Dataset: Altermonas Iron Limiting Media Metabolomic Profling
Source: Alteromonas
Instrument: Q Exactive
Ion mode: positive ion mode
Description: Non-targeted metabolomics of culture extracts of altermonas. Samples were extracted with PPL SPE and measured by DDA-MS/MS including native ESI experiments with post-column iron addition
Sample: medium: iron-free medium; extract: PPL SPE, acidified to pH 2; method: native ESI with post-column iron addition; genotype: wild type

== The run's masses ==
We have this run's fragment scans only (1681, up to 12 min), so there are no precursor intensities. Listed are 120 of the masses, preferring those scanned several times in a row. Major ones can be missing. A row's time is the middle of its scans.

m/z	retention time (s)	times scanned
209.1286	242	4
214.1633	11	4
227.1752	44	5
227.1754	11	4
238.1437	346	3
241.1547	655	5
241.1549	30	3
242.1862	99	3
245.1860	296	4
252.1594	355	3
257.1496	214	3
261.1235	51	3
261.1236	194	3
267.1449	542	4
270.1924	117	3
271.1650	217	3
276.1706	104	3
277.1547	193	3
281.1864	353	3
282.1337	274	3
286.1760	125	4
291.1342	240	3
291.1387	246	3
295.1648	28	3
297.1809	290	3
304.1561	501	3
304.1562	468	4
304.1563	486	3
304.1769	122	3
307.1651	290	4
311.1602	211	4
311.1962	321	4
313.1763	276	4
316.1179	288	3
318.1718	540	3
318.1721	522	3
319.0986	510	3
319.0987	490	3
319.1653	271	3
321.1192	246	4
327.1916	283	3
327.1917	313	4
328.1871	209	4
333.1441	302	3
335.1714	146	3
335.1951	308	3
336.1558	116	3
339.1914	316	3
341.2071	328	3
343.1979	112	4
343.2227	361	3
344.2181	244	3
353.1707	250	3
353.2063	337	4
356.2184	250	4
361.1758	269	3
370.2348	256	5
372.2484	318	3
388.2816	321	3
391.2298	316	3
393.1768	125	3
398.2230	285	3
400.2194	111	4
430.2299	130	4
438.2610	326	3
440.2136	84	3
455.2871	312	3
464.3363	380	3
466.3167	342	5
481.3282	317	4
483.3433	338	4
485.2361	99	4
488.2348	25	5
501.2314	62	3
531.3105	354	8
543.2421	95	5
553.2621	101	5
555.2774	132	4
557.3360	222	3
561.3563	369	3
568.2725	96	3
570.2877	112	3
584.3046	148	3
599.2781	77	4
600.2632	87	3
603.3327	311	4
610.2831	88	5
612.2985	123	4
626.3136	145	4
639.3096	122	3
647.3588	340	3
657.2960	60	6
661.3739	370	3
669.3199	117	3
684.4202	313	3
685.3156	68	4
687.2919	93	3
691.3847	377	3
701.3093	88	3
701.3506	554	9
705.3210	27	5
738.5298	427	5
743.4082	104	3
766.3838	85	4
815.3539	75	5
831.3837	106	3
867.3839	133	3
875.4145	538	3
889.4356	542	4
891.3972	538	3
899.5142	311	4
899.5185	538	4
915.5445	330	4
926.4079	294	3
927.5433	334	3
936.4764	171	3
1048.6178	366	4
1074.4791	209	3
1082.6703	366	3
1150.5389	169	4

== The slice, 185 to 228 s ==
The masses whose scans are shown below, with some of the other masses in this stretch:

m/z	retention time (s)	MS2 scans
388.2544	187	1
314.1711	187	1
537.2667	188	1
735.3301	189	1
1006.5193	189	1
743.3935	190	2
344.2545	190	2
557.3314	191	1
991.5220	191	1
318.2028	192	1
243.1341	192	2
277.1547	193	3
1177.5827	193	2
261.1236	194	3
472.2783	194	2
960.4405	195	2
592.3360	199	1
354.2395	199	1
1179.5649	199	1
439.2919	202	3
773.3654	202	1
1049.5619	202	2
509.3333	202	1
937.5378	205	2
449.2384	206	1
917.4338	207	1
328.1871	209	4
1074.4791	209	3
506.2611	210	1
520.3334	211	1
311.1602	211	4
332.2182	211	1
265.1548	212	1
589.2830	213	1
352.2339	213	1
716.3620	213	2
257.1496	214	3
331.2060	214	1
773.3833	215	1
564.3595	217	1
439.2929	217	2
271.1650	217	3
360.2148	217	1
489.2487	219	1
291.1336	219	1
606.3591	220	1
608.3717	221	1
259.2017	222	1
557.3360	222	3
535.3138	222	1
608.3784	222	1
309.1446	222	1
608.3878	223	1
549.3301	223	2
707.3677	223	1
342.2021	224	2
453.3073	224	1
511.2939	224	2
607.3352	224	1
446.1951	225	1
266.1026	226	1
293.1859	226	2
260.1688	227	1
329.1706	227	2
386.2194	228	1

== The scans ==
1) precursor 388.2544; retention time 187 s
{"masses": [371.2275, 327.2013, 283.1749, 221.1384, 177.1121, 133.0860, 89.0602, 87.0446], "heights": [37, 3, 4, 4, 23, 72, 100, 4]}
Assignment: Best structure, with high confidence: Octaethylene glycol, OCCOCCOCCOCCOCCOCCOCCOCCO (C16H34O9, [M+NH4]+). Class: Organooxygen compounds.
Peak assignments:
  89.0602 C4H9O2+
  133.0860 C6H13O3+
  177.1121 C8H17O4+
  371.2275 C16H35O9+
Ranked candidates for C16H34O9 [M+NH4]+:
  Octaethylene glycol, OCCOCCOCCOCCOCCOCCOCCOCCO, p=0.92
  other, p=0.08

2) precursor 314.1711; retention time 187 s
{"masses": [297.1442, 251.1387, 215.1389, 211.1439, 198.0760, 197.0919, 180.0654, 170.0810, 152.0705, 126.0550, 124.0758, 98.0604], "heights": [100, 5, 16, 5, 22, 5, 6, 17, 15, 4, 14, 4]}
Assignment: C14H24N3O5+; most likely C14H23N3O5 as [M+H]+. No structure assigned. Class: Carboxylic acids and derivatives.
Peak assignments:
  98.0604 C5H8NO+
  124.0758 C7H10NO+
  152.0705 C8H10NO2+
  170.0810 C8H12NO3+
  180.0654 C9H10NO3+
  197.0919 C9H13N2O3+
  198.0760 C9H12NO4+
  211.1439 C11H19N2O2+
  215.1389 C10H19N2O3+
  251.1387 C13H19N2O3+
  297.1442 C14H21N2O5+
Ranked candidates for C14H23N3O5 [M+H]+:
  CC(C)C(NC(=O)C1CCCN1C(=O)CCC(N)=O)C(=O)O (in silico), p=0.16
  other, p=0.84

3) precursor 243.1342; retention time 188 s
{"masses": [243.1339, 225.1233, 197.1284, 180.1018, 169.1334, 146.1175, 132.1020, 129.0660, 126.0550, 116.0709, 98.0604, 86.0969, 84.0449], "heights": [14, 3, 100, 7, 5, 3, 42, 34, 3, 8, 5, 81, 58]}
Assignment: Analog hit: Pyroglutamylvaline | CC(C)C(NC(=O)C1CCC(=O)N1)C(=O)O | [M+H]+ | delta +14.0157 | +CH2. Ion C11H19N2O4+, neutral C11H18N2O4. Likely change: one more CH2 (methylated form or homolog). The link is tentative.
Peak assignments:
  84.0449 C4H6NO+
  86.0969 C5H12N+
  98.0604 C5H8NO+
  116.0709 C5H10NO2+
  129.0660 C5H9N2O2+
  132.1020 C6H14NO2+
  169.1334 C9H17N2O+
  197.1284 C10H17N2O2+
  225.1233 C11H17N2O3+
  243.1339 C11H19N2O4+ (precursor)

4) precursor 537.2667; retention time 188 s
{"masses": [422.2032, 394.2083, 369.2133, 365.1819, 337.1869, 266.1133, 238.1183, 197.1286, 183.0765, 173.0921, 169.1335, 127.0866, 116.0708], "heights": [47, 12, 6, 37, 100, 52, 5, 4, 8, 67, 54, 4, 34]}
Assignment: C24H37N6O8+; most likely C24H36N6O8 as [M+H]+. No structure assigned. Class: Polypeptides.
Peak assignments:
  116.0708 C5H10NO2+
  169.1335 C9H17N2O+
  173.0921 C7H13N2O3+
  183.0765 C8H11N2O3+
  197.1286 C10H17N2O2+
  238.1183 C11H16N3O3+
  266.1133 C12H16N3O4+
  365.1819 C17H25N4O5+
  369.2133 C17H29N4O5+
  394.2083 C18H28N5O5+
  422.2032 C19H28N5O6+
Ranked candidates for C24H36N6O8 [M+H]+:
  CC(C)C(NC(=O)C1CCCN1C(=O)CNC(=O)C1CCC(=O)N1)C(=O)NCC(=O)N1CCCC1C(=O)O (in silico), p=0.15
  other, p=0.85

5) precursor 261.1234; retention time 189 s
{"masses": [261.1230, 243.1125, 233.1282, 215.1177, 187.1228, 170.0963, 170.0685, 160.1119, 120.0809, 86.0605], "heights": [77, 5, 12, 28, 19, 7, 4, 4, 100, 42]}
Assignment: Formula C14H16N2O3, ion [M+H]+. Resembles cyclo(-L-Phe-D-6-Hyp) (O=C1C(Cc2ccccc2)NC(=O)C2(O)CCCN12) but not peak for peak; possibly an isomer. Class: Carboxylic acids and derivatives.
Peak assignments:
  86.0605 C4H8NO+
  120.0809 C8H10N+
  160.1119 C11H14N+
  170.0963 C12H12N+
  187.1228 C12H15N2+
  215.1177 C13H15N2O+
  261.1230 C14H17N2O3+ (precursor)

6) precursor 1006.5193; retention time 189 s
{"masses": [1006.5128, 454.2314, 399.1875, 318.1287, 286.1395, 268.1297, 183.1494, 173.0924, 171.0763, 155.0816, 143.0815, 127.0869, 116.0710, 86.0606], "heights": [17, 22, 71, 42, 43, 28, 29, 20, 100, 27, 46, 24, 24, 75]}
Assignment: By mass alone: 171.0763 C7H11N2O3+, 155.0816 C7H11N2O2+, 143.0815 C6H11N2O2+, 127.0869 C6H11N2O+, 116.0710 C5H10NO2+, 86.0606 C4H8NO+. No confident formula. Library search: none.

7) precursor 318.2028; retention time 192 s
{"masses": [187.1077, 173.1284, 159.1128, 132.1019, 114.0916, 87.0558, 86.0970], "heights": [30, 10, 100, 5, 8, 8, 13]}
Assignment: C14H28N3O5+; most likely C14H27N3O5 as [M+H]+. No structure assigned. Class: Carboxylic acids and derivatives.
Peak assignments:
  86.0970 C5H12N+
  87.0558 C3H7N2O+
  114.0916 C6H12NO+
  132.1019 C6H14NO2+
  159.1128 C7H15N2O2+
  173.1284 C8H17N2O2+
  187.1077 C8H15N2O3+
Ranked candidates for C14H27N3O5 [M+H]+:
  Ser-Val-Leu, CC(C)CC(NC(=O)C(NC(=O)C(N)CO)C(C)C)C(=O)O, p=0.25
  Ser-Val-Ile, CCC(C)C(NC(=O)C(NC(=O)C(N)CO)C(C)C)C(=O)O, p=0.12
  other, p=0.63

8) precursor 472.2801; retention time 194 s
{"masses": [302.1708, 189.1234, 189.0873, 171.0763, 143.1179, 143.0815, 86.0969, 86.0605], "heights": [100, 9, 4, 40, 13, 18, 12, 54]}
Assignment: By mass alone: 171.0763 C7H11N2O3+, 143.0815 C6H11N2O2+, 86.0969 C5H12N+, 86.0605 C4H8NO+. Candidate ion formulas, none certain: C26H38N3O5+, score 0.22. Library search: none.

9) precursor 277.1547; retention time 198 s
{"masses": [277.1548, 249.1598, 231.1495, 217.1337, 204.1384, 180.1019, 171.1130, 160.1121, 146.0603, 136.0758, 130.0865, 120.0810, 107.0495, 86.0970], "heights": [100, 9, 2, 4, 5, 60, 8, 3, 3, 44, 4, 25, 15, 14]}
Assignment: Best ion formula, uncertain: C15H21N2O3+.
Peak assignments:
  86.0970 C5H12N+
  107.0495 C7H7O+
  120.0810 C8H10N+
  130.0865 C6H12NO2+
  136.0758 C8H10NO+
  146.0603 C9H8NO+
  160.1121 C11H14N+
  171.1130 C8H15N2O2+
  180.1019 C10H14NO2+
  204.1384 C13H18NO+
  217.1337 C13H17N2O+
  231.1495 C14H19N2O+
  249.1598 C14H21N2O2+
  277.1548 C15H21N2O3+ (precursor)

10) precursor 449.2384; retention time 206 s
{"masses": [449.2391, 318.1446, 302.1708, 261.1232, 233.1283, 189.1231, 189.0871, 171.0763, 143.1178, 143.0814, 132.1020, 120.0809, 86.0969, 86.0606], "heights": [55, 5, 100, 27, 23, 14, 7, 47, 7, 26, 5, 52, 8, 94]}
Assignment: C22H33N4O6+; most likely C22H32N4O6 as [M+H]+. No structure assigned. Class: Carboxylic acids and derivatives.
Peak assignments:
  86.0606 C4H8NO+
  86.0969 C5H12N+
  120.0809 C8H10N+
  132.1020 C6H14NO2+
  143.0814 C6H11N2O2+
  143.1178 C7H15N2O+
  171.0763 C7H11N2O3+
  189.0871 C7H13N2O4+
  189.1231 C8H17N2O3+
  233.1283 C13H17N2O2+
  261.1232 C14H17N2O3+
  302.1708 C13H24N3O5+
  318.1446 C16H20N3O4+
  449.2391 C22H33N4O6+ (precursor)

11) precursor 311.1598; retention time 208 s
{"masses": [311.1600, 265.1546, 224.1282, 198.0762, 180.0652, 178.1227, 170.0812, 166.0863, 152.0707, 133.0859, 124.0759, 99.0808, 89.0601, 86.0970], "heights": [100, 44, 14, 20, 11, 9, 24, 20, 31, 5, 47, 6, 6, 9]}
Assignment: Composition C15H23N2O5+; not identified further.
Peak assignments:
  86.0970 C5H12N+
  89.0601 C4H9O2+
  99.0808 C6H11O+
  124.0759 C7H10NO+
  133.0859 C6H13O3+
  152.0707 C8H10NO2+
  166.0863 C9H12NO2+
  170.0812 C8H12NO3+
  178.1227 C11H16NO+
  180.0652 C9H10NO3+
  198.0762 C9H12NO4+
  224.1282 C12H18NO3+
  265.1546 C14H21N2O3+
  311.1600 C15H23N2O5+ (precursor)

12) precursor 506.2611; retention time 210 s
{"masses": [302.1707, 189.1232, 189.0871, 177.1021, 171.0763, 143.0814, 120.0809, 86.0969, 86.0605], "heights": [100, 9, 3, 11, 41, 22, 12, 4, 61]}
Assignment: C24H36N5O7+; most likely C24H35N5O7 as [M+H]+. No structure assigned. Class: Carboxylic acids and derivatives.
Peak assignments:
  86.0605 C4H8NO+
  86.0969 C5H12N+
  120.0809 C8H10N+
  143.0814 C6H11N2O2+
  171.0763 C7H11N2O3+
  177.1021 C10H13N2O+
  189.1232 C8H17N2O3+
  302.1707 C13H24N3O5+

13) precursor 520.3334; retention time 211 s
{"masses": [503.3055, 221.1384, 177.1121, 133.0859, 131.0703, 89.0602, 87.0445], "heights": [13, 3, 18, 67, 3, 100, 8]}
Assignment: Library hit: undecaethylene glycol; C22H46O12; [M+NH4]+; OCCOCCOCCOCCOCCOCCOCCOCCOCCOCCOCCO. Isomers are not excluded. Compound class: Organic oxygen compounds / Organooxygen compounds.
Peak assignments:
  87.0445 C4H7O2+
  89.0602 C4H9O2+
  131.0703 C6H11O3+
  133.0859 C6H13O3+
  177.1121 C8H17O4+
  221.1384 C10H21O5+
  503.3055 C22H47O12+

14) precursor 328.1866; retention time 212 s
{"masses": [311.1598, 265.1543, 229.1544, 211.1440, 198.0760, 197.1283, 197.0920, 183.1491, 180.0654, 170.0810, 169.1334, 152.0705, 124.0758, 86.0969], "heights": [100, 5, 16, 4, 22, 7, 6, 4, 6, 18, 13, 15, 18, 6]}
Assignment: Composition C15H26N3O5+; not identified further. Class: Carboxylic acids and derivatives.
Peak assignments:
  86.0969 C5H12N+
  124.0758 C7H10NO+
  152.0705 C8H10NO2+
  169.1334 C9H17N2O+
  170.0810 C8H12NO3+
  180.0654 C9H10NO3+
  197.0920 C9H13N2O3+
  197.1283 C10H17N2O2+
  198.0760 C9H12NO4+
  211.1440 C11H19N2O2+
  229.1544 C11H21N2O3+
  265.1543 C14H21N2O3+
  311.1598 C15H23N2O5+

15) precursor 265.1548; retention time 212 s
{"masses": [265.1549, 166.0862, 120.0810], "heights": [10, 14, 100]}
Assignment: Composition C14H21N2O3+; not identified further. Class: Carboxylic acids and derivatives.
Peak assignments:
  120.0810 C8H10N+
  166.0862 C9H12NO2+
  265.1549 C14H21N2O3+ (precursor)

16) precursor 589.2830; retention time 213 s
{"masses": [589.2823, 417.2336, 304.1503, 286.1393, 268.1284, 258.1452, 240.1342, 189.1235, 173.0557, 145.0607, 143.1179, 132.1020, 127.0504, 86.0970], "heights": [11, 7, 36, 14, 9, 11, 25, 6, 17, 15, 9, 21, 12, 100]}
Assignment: C24H41N6O11+; most likely C24H40N6O11 as [M+H]+. No structure assigned.
Peak assignments:
  86.0970 C5H12N+
  127.0504 C5H7N2O2+
  132.1020 C6H14NO2+
  143.1179 C7H15N2O+
  145.0607 C5H9N2O3+
  173.0557 C6H9N2O4+
  189.1235 C8H17N2O3+
  240.1342 C11H18N3O3+
  258.1452 C11H20N3O4+
  268.1284 C12H18N3O4+
  286.1393 C12H20N3O5+
  304.1503 C12H22N3O6+
  589.2823 C24H41N6O11+ (precursor)

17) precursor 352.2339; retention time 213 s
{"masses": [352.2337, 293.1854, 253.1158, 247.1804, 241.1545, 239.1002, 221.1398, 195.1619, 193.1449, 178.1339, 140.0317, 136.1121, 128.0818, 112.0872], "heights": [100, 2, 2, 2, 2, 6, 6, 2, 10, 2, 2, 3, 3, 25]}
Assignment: Composition C17H30N5O3+; not identified further. Class: Carboxylic acids and derivatives.
Peak assignments:
  112.0872 C5H10N3+
  128.0818 C5H10N3O+
  136.1121 C9H14N+
  178.1339 C10H16N3+
  193.1449 C10H17N4+
  239.1002 C9H13N5O3+•
  241.1545 C12H21N2O3+
  247.1804 C15H23N2O+
  293.1854 C16H25N2O3+
  352.2337 C17H30N5O3+ (precursor)

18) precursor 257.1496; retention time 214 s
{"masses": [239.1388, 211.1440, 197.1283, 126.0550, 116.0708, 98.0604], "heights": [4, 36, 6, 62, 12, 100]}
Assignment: C12H21N2O4+; most likely C12H20N2O4 as [M+H]+. No structure assigned. Class: Carboxylic acids and derivatives.
Peak assignments:
  98.0604 C5H8NO+
  116.0708 C5H10NO2+
  126.0550 C6H8NO2+
  197.1283 C10H17N2O2+
  211.1440 C11H19N2O2+
Ranked candidates for C12H20N2O4 [M+H]+:
  CCC(C)C(NC(=O)CN1CCCC1=O)C(=O)O, p=0.16
  CCC(C)C(NC(=O)C1CCCN1C=O)C(=O)O (in silico), p=0.12
  other, p=0.72

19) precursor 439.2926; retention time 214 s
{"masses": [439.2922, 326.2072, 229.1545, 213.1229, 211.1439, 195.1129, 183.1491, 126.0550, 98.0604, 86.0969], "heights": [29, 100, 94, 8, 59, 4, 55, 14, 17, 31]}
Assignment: C22H39N4O5+; most likely C22H38N4O5 as [M+H]+. No structure assigned. Class: Polypeptides.
Peak assignments:
  86.0969 C5H12N+
  98.0604 C5H8NO+
  126.0550 C6H8NO2+
  183.1491 C10H19N2O+
  195.1129 C10H15N2O2+
  211.1439 C11H19N2O2+
  213.1229 C10H17N2O3+
  229.1545 C11H21N2O3+
  326.2072 C16H28N3O4+
  439.2922 C22H39N4O5+ (precursor)
Ranked candidates for C22H38N4O5 [M+H]+:
  CC(C)CC(N)C(=O)N1CCCC1C(=O)N1CCCC1C(=O)NC(CC(C)C)C(=O)O, p=0.09
  CCC(C)C(N)C(=O)N1CCCC1C(=O)N1CCCC1C(=O)NC(CC(C)C)C(=O)O (in silico), p=0.07
  CCC(C)C(NC(=O)C1CCCN1C(=O)C1CCCN1C(=O)C(N)CC(C)C)C(=O)O (in silico), p=0.04
  CCC(C)C(N)C(=O)N1CCCC1C(=O)N1CCCC1C(=O)NC(C(=O)O)C(C)CC (in silico), p=0.04
  other, p=0.76

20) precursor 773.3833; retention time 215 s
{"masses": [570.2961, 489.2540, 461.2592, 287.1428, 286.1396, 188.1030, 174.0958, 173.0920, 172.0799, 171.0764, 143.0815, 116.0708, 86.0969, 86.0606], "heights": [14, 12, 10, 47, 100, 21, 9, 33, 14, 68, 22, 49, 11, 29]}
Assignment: C36H53N8O11+; most likely C36H52N8O11 as [M+H]+. No structure assigned. Class: Carboxylic acids and derivatives.
Peak assignments:
  86.0606 C4H8NO+
  86.0969 C5H12N+
  116.0708 C5H10NO2+
  143.0815 C6H11N2O2+
  171.0764 C7H11N2O3+
  173.0920 C7H13N2O3+
  188.1030 C7H14N3O3+

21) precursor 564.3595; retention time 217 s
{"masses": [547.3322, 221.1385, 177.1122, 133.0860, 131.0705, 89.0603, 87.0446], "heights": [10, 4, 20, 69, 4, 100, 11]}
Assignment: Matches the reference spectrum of dodecaethylene glycol. Formula C24H50O13, ion [M+NH4]+, structure OCCOCCOCCOCCOCCOCCOCCOCCOCCOCCOCCOCCO. Belongs to Organooxygen compounds.
Peak assignments:
  87.0446 C4H7O2+
  89.0603 C4H9O2+
  131.0705 C6H11O3+
  133.0860 C6H13O3+
  177.1122 C8H17O4+
  221.1385 C10H21O5+
  547.3322 C24H51O13+

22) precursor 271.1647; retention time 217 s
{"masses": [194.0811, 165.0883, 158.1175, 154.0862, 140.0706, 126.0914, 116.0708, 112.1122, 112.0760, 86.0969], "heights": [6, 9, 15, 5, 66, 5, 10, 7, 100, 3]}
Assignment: Composition C13H23N2O4+; not identified further.
Peak assignments:
  112.0760 C6H10NO+
  112.1122 C7H14N+
  116.0708 C5H10NO2+
  126.0914 C7H12NO+
  140.0706 C7H10NO2+
  154.0862 C8H12NO2+
  158.1175 C8H16NO2+
  194.0811 C10H12NO3+

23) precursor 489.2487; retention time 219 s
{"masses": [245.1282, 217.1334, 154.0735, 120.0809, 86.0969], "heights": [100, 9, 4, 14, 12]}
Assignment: Composition C28H33N4O4+; not identified further. Class: Carboxylic acids and derivatives.
Peak assignments:
  86.0969 C5H12N+
  120.0809 C8H10N+
  217.1334 C13H17N2O+
  245.1282 C14H17N2O2+

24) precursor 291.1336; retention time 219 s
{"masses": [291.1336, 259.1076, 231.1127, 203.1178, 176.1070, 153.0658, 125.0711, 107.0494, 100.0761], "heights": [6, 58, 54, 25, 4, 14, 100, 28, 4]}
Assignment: C15H19N2O4+; most likely C15H18N2O4 as [M+H]+. No structure assigned. Class: Carboxylic acids and derivatives.
Peak assignments:
  107.0494 C7H7O+
  125.0711 C6H9N2O+
  153.0658 C7H9N2O2+
  176.1070 C11H14NO+
  203.1178 C12H15N2O+
  231.1127 C13H15N2O2+
  259.1076 C14H15N2O3+
  291.1336 C15H19N2O4+ (precursor)
Ranked candidates for C15H18N2O4 [M+H]+:
  COC12CCCN1C(=O)C(Cc1ccc(O)cc1)NC2=O (in silico), p=0.13
  other, p=0.87

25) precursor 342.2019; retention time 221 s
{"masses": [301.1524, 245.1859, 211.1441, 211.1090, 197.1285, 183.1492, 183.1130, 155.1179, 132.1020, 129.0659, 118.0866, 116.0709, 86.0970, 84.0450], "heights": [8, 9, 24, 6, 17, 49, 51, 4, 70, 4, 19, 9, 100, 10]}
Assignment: C16H28N3O5+; most likely C16H27N3O5 as [M+H]+. No structure assigned.
Peak assignments:
  84.0450 C4H6NO+
  86.0970 C5H12N+
  116.0709 C5H10NO2+
  118.0866 C5H12NO2+
  129.0659 C5H9N2O2+
  132.1020 C6H14NO2+
  183.1130 C9H15N2O2+
  183.1492 C10H19N2O+
  197.1285 C10H17N2O2+
  211.1441 C11H19N2O2+
  245.1859 C12H25N2O3+
Ranked candidates for C16H27N3O5 [M+H]+:
  CC(C)CC(NC(=O)C(NC(=O)C1CCC(=O)N1)C(C)C)C(=O)O (in silico), p=0.09
  CCC(C)C(NC(=O)C(NC(=O)C1CCC(=O)N1)C(C)C)C(=O)O (in silico), p=0.04
  other, p=0.87

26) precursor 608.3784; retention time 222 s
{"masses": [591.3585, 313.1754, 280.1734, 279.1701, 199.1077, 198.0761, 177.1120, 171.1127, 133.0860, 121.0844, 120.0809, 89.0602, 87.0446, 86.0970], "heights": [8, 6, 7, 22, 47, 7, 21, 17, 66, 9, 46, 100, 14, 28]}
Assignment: By mass alone: 120.0809 C8H10N+, 89.0602 C4H9O2+, 87.0446 C4H7O2+, 86.0970 C5H12N+. Possible markers: 120.0809 (phenylalanine immonium), 89.0602 (polyethylene glycol unit), 86.0970 (leucine or isoleucine immonium). No confident formula. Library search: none.

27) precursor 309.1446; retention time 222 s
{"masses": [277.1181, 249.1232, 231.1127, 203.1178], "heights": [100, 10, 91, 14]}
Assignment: C15H21N2O5+; most likely C15H20N2O5 as [M+H]+. No structure assigned.
Peak assignments:
  203.1178 C12H15N2O+
  231.1127 C13H15N2O2+
  249.1232 C13H17N2O3+
  277.1181 C14H17N2O4+

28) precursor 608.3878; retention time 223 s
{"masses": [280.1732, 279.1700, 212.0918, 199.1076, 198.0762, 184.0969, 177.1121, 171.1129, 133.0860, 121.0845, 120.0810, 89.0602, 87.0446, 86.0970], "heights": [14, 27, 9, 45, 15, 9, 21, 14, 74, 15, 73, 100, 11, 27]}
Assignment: Best ion formula, uncertain: C26H58NO14+.
Peak assignments:
  87.0446 C4H7O2+
  89.0602 C4H9O2+
  133.0860 C6H13O3+
  177.1121 C8H17O4+
  184.0969 C9H14NO3+
  198.0762 C9H12NO4+
  212.0918 C10H14NO4+

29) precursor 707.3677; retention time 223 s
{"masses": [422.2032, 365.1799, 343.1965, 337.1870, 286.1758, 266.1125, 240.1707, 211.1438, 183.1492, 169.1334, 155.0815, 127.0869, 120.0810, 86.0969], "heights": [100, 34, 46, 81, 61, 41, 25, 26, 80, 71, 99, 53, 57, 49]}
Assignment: By mass alone: 127.0869 C6H11N2O+, 120.0810 C8H10N+, 86.0969 C5H12N+. Possible markers: 120.0810 (phenylalanine immonium), 86.0969 (leucine or isoleucine immonium). No confident formula. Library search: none.

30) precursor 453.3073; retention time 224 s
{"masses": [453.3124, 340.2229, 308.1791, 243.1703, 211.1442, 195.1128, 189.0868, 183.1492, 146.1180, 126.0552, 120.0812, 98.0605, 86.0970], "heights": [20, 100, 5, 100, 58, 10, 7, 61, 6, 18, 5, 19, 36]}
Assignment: C23H41N4O5+; most likely C23H40N4O5 as [M+H]+. No structure assigned.
Peak assignments:
  86.0970 C5H12N+
  98.0605 C5H8NO+
  120.0812 C8H10N+
  126.0552 C6H8NO2+
  146.1180 C7H16NO2+
  183.1492 C10H19N2O+
  189.0868 C7H13N2O4+
  195.1128 C10H15N2O2+
  211.1442 C11H19N2O2+
  243.1703 C12H23N2O3+
  340.2229 C17H30N3O4+
  453.3124 C23H41N4O5+ (precursor)
Ranked candidates for C23H40N4O5 [M+H]+:
  CCC(C)C(N)C(=O)N1CCCC1C(=O)N1CCCC1C(=O)NC(CC(C)C)C(=O)OC (in silico), p=0.06
  COC(=O)C(CC(C)C)NC(=O)C1CCCN1C(=O)C1CCCN1C(=O)C(N)CC(C)C (in silico), p=0.04
  other, p=0.90

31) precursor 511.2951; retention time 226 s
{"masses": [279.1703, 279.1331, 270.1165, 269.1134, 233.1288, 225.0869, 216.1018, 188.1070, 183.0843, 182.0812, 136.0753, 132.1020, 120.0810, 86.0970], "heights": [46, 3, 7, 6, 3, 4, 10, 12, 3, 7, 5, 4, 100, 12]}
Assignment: By mass alone: 120.0810 C8H10N+, 86.0970 C5H12N+. Possible markers: 120.0810 (phenylalanine immonium). Candidate ion formulas, none certain: C25H43N4O5S+, score 0.10. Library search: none.

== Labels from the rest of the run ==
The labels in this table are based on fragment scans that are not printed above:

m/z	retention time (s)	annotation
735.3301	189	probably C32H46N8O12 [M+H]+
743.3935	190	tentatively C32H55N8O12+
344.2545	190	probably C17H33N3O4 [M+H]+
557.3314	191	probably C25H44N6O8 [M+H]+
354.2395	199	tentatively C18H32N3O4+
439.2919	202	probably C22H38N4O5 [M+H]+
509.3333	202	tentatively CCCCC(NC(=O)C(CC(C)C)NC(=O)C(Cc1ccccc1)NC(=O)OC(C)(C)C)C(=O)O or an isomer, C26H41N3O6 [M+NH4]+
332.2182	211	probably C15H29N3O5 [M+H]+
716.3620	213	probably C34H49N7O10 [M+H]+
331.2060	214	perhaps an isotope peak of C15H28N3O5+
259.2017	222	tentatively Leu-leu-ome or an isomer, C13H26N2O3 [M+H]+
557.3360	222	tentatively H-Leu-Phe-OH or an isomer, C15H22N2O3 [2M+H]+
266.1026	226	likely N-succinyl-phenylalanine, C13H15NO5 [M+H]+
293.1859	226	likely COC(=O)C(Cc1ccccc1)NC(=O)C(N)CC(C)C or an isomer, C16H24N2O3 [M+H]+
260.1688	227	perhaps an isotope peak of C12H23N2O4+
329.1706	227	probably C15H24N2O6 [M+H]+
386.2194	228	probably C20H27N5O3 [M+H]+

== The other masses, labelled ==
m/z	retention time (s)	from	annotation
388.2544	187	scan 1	Octaethylene glycol, C16H34O9 [M+NH4]+, usually a lab contaminant
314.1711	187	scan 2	probably C14H23N3O5 [M+H]+
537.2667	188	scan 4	probably C24H36N6O8 [M+H]+
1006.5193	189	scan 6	unassigned
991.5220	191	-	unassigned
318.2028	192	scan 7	probably C14H27N3O5 [M+H]+
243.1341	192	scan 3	probably C11H18N2O4 [M+H]+
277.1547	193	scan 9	tentatively C15H21N2O3+
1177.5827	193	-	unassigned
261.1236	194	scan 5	tentatively cyclo(-L-Phe-D-6-Hyp) or an isomer, C14H16N2O3 [M+H]+
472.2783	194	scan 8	unassigned
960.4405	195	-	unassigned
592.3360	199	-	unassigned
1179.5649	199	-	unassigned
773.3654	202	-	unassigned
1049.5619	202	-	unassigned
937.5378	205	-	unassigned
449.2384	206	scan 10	probably C22H32N4O6 [M+H]+
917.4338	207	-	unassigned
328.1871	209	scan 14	C15H26N3O5+
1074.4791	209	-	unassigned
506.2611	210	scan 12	probably C24H35N5O7 [M+H]+
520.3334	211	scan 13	putatively undecaethylene glycol, C22H46O12 [M+NH4]+, usually a lab contaminant
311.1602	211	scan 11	C15H23N2O5+
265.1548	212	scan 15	C14H21N2O3+
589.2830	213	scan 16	probably C24H40N6O11 [M+H]+
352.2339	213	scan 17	C17H30N5O3+
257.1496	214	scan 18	probably C12H20N2O4 [M+H]+
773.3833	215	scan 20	probably C36H52N8O11 [M+H]+
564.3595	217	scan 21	putatively dodecaethylene glycol, C24H50O13 [M+NH4]+, usually a lab contaminant
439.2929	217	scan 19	probably C22H38N4O5 [M+H]+
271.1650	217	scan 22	C13H23N2O4+
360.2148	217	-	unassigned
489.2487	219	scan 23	C28H33N4O4+
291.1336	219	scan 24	probably C15H18N2O4 [M+H]+
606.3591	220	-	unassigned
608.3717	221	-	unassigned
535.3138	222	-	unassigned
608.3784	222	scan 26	unassigned
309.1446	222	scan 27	probably C15H20N2O5 [M+H]+
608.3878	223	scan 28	tentatively C26H58NO14+
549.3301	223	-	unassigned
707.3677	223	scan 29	unassigned
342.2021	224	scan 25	probably C16H27N3O5 [M+H]+
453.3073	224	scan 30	probably C23H40N4O5 [M+H]+
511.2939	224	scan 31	unassigned
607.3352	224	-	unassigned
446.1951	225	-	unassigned